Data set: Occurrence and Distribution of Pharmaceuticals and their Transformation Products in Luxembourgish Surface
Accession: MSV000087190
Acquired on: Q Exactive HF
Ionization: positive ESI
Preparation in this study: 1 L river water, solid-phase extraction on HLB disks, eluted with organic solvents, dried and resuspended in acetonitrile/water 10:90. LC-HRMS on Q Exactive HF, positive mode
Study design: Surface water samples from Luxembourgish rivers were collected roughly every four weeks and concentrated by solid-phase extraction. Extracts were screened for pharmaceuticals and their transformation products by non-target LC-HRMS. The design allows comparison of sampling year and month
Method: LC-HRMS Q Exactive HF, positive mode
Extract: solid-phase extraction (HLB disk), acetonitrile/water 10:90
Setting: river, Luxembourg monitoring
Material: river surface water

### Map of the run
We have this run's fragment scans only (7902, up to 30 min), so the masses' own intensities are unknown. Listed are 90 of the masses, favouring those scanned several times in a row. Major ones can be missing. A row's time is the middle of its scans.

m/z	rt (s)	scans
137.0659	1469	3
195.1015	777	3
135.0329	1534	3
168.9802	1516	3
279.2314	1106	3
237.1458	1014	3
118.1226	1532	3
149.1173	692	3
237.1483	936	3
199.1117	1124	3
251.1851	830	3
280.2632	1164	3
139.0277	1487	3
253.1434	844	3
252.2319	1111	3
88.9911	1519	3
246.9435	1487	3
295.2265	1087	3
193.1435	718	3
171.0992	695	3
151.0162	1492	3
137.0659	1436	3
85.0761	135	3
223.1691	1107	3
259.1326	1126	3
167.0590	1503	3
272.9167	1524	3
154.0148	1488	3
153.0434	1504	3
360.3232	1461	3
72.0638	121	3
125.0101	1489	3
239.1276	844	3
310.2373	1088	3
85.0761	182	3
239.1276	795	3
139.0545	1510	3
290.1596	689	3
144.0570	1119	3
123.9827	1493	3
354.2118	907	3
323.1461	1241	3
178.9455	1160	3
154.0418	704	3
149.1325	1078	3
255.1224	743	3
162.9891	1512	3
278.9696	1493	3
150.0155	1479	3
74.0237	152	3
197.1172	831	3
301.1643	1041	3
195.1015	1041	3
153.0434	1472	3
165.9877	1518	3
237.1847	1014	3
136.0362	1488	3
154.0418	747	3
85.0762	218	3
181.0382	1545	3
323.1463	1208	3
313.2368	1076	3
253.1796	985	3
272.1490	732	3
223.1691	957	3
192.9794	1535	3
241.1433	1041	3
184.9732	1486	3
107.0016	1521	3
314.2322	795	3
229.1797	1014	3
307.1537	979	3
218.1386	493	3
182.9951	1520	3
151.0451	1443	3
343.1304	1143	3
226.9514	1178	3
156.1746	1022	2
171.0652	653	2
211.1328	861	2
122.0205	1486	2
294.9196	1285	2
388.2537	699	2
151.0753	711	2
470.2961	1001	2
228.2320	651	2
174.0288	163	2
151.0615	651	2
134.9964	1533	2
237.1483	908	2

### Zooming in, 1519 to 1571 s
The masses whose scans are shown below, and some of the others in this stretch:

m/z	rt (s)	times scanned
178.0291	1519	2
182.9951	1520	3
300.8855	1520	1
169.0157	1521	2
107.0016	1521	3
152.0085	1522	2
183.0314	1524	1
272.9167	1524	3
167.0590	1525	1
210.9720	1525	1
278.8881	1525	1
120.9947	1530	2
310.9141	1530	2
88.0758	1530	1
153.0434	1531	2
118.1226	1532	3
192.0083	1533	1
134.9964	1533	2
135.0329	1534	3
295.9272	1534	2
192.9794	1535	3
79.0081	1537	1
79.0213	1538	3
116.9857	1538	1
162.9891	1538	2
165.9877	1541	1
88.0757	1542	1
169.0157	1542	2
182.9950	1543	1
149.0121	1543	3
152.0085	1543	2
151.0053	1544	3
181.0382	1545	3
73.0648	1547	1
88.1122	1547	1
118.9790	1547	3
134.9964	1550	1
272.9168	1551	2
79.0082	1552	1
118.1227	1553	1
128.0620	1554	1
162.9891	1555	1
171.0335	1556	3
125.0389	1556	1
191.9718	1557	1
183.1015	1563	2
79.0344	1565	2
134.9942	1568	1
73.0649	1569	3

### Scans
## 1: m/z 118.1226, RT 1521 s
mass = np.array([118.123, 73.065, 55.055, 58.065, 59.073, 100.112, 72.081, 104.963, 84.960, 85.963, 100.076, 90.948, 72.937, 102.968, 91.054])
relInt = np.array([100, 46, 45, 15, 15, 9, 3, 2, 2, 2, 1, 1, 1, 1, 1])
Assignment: C6H16NO+; most likely C6H15NO as [M+H]+. No structure assigned. Confidence 0.89.
Annotated peaks: m/z 118.123 C6H16NO+ (precursor); m/z 100.112 C6H14N+ loss of H2O; m/z 73.065 C4H9O+ loss of C2H7N; m/z 72.081 C4H10N+ loss of C2H6O; m/z 58.065 C3H8N+ loss of C3H8O; m/z 55.055 C4H7+
Chance of each structure for C6H15NO [M+H]+: 2-(Dimethylamino)-2-methylpropan-1-ol, CN(C)C(C)(C)CO: 8%; 4-(dimethylamino)butan-1-ol, CN(C)CCCCO: 8%; not listed: 84%

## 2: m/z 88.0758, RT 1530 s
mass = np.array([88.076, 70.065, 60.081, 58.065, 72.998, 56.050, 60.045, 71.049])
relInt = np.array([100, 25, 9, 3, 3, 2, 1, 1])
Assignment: C4H10NO+; most likely C4H9NO as [M+H]+. No structure assigned. Confidence 0.79.
Annotated peaks: m/z 88.076 C4H10NO+ (precursor); m/z 70.065 C4H8N+ loss of H2O; m/z 60.081 C3H10N+ loss of CO; m/z 58.065 C3H8N+ loss of CH2O; m/z 56.050 C3H6N+ loss of CH4O
Chance of each structure for C4H9NO [M+H]+: 2-methylazetidin-2-ol, CC1(O)CCN1: 4%; 3-aminobut-3-en-2-ol, C=C(N)C(C)O: 4%; 1-imino-2-methylpropan-2-ol, CC(C)(O)C=N: 3%; not listed: 89%

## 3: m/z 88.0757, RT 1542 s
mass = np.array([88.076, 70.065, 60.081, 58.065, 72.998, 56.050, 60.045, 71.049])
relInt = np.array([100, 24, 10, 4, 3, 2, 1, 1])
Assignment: C4H10NO+; most likely C4H9NO as [M+H]+. No structure assigned. Confidence 1.00.
Annotated peaks: m/z 88.076 C4H10NO+ (precursor); m/z 70.065 C4H8N+ loss of H2O; m/z 60.081 C3H10N+ loss of CO; m/z 60.045 C2H6NO+ loss of C2H4; m/z 58.065 C3H8N+ loss of CH2O; m/z 56.050 C3H6N+ loss of CH4O
Chance of each structure for C4H9NO [M+H]+: 2-(1-Aziridinyl)ethanol, OCCN1CC1: 10%; butanal oxime, CCCC=NO: 3%; N-propylformamide, CCCNC=O: 3%; not listed: 84%

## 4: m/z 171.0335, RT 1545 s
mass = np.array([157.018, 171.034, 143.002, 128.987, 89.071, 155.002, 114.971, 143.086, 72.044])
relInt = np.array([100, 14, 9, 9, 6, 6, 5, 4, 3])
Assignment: Probably not a sample metabolite as such: calcium adduct ion, CaC7H10NNa+. Confidence 0.72.

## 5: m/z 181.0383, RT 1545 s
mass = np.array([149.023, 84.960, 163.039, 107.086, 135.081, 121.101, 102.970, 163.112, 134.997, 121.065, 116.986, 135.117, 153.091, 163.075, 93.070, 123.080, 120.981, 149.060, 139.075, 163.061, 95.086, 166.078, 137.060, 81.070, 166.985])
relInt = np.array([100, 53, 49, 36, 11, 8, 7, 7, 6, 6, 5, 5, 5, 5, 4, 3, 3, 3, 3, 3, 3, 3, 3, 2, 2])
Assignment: Probably not a sample metabolite as such: calcium adduct ion, CaC4H13O5+. Confidence 0.87.

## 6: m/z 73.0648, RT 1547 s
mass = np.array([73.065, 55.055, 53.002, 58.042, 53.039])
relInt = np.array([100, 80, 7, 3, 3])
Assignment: C4H9O+; most likely C4H8O as [M+H]+. No structure assigned. Confidence 0.95. Class: Organooxygen compounds.
Annotated peaks: m/z 73.065 C4H9O+ (precursor); m/z 55.055 C4H7+ loss of H2O
Chance of each structure for C4H8O [M+H]+: Butanone, CCC(C)=O: 47%; 2-methylpropanal, CC(C)C=O: 11%; not listed: 42%

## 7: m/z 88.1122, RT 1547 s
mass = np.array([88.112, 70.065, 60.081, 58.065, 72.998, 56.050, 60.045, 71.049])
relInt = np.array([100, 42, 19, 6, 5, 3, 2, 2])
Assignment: C5H14N+; most likely C5H13N as [M+H]+. No structure assigned.

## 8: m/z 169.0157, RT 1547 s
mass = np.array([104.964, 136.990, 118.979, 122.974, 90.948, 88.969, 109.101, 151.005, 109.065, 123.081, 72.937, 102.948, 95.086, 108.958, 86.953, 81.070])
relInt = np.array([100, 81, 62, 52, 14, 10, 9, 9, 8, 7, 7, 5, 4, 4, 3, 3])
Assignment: Probably not a sample metabolite as such: iron adduct ion, FeC3H13O4+. Confidence 0.97.

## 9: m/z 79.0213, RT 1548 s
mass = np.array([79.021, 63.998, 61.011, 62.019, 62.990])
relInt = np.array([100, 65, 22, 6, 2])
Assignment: [M+H]+ of C2H6OS: Dimethyl sulfoxide, C[S+](C)[O-]. Confidence 0.90.
Annotated peaks: m/z 79.021 C2H7OS+ (precursor); m/z 61.011 C2H5S+ loss of H2O
Chance of each structure for C2H6OS [M+H]+: Dimethyl sulfoxide, C[S+](C)[O-]: 90%; not listed: 10%

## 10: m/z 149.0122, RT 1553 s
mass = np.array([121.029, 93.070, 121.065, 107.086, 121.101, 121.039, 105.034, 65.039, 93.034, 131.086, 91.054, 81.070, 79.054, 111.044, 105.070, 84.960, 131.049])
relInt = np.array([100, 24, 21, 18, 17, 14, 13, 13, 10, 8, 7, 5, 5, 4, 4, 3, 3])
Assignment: Unknown.

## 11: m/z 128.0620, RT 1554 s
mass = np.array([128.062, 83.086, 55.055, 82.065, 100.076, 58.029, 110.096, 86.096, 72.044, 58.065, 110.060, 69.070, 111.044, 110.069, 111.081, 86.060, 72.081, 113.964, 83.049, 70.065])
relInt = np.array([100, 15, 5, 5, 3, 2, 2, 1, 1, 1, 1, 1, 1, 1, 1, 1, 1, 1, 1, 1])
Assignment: No annotation.

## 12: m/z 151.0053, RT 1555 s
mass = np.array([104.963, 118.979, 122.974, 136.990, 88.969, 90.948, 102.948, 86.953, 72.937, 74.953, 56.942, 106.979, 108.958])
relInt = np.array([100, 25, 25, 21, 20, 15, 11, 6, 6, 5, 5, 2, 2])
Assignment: Likely inorganic or metal-containing ion. Confidence 0.80.

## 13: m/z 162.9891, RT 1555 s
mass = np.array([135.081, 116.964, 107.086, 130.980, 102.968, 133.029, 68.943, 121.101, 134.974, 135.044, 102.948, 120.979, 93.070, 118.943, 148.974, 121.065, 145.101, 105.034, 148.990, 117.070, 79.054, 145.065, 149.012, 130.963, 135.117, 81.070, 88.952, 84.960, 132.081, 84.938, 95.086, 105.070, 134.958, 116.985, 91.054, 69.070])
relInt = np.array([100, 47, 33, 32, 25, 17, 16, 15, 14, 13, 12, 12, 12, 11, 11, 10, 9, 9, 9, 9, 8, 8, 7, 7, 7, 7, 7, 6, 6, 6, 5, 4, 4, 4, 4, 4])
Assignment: Likely inorganic or metal-containing ion. This scan alone may not settle the call. Confidence 0.78.

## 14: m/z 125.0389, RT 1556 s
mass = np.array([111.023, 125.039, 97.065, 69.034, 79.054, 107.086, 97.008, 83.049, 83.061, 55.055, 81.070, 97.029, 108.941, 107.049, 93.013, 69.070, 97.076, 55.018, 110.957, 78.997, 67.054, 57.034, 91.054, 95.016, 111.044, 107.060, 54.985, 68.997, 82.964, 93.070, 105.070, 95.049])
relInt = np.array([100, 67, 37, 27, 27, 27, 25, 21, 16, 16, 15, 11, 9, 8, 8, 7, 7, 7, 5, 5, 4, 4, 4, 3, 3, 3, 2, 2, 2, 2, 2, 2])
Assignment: Losses from the precursor: C2H4 to 97.008.

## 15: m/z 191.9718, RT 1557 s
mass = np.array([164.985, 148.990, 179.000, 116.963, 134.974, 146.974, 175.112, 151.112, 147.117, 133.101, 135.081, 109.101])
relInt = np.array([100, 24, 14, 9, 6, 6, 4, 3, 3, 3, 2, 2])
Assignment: Likely inorganic or metal-containing ion. Confidence 0.80.

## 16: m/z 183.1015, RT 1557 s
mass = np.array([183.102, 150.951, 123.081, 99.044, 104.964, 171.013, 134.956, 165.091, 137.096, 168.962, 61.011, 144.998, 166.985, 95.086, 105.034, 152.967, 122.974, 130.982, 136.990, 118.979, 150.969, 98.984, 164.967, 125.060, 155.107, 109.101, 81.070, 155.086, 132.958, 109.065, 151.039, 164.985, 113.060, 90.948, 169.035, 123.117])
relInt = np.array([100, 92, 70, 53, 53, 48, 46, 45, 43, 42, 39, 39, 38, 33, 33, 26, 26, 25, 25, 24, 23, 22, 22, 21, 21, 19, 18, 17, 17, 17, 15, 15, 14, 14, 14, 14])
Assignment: C10H15O3+; most likely C10H14O3 as [M+H]+. No structure assigned.

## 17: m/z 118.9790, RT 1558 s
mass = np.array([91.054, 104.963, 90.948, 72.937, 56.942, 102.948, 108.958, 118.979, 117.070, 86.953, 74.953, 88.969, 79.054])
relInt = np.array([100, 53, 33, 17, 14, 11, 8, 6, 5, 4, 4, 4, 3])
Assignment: Losses from the precursor: C2H4 to 90.948, C2H6O to 72.937.

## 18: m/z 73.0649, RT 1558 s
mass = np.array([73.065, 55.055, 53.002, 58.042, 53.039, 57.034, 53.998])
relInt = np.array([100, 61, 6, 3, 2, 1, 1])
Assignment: C4H9O+; most likely C4H8O as [M+H]+. No structure assigned. Confidence 0.94.
Annotated peaks: m/z 73.065 C4H9O+ (precursor); m/z 55.055 C4H7+ loss of H2O
Chance of each structure for C4H8O [M+H]+: Tetrahydrofuran, C1CCOC1: 18%; Butanone, CCC(C)=O: 8%; 2-methylpropanal, CC(C)C=O: 6%; Cyclobutanol, OC1CCC1: 3%; not listed: 65%

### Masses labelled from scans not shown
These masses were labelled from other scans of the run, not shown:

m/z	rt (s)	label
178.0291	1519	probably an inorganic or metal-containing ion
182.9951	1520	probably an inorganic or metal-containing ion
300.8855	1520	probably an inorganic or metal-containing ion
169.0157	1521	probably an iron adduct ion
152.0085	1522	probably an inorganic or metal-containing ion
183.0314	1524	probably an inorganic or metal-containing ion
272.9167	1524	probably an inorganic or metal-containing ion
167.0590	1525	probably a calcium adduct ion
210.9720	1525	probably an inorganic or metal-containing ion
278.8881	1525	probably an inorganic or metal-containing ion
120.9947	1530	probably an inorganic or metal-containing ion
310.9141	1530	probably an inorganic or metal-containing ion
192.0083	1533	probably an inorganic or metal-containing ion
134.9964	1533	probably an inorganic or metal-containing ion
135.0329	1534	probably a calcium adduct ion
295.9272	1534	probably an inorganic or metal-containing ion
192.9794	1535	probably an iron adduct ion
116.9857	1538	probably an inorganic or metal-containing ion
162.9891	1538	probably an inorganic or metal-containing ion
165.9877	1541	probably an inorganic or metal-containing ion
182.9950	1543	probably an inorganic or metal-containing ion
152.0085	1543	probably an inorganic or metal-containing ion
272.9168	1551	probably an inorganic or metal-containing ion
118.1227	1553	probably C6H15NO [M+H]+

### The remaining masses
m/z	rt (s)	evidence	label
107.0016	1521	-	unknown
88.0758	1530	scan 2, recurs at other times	probably C4H9NO [M+H]+ (perhaps background, or a peak's tail)
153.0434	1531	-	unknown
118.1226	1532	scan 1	probably C6H15NO [M+H]+
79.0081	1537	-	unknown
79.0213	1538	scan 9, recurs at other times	Dimethyl sulfoxide, C2H6OS [M+H]+, usually a lab contaminant (perhaps background, or a peak's tail)
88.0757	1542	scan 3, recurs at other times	probably C4H9NO [M+H]+ (perhaps background, or a peak's tail)
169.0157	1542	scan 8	probably an iron adduct ion
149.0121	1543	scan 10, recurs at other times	unknown (perhaps background, or a peak's tail)
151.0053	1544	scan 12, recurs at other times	probably an inorganic or metal-containing ion (perhaps background, or a peak's tail)
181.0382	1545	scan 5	probably a calcium adduct ion
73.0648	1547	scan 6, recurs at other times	probably C4H8O [M+H]+ (perhaps background, or a peak's tail)
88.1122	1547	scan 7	probably C5H13N [M+H]+
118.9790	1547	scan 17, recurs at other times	unknown (perhaps background, or a peak's tail)
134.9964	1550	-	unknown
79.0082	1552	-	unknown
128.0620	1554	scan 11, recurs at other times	unknown (perhaps background, or a peak's tail)
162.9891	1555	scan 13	probably an inorganic or metal-containing ion
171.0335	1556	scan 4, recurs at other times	probably a calcium adduct ion (perhaps background, or a peak's tail)
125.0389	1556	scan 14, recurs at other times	unknown (perhaps background, or a peak's tail)
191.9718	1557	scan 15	probably an inorganic or metal-containing ion
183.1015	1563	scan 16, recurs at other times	probably C10H14O3 [M+H]+ (perhaps background, or a peak's tail)
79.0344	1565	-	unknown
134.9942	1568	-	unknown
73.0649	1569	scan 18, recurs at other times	probably C4H8O [M+H]+ (perhaps background, or a peak's tail)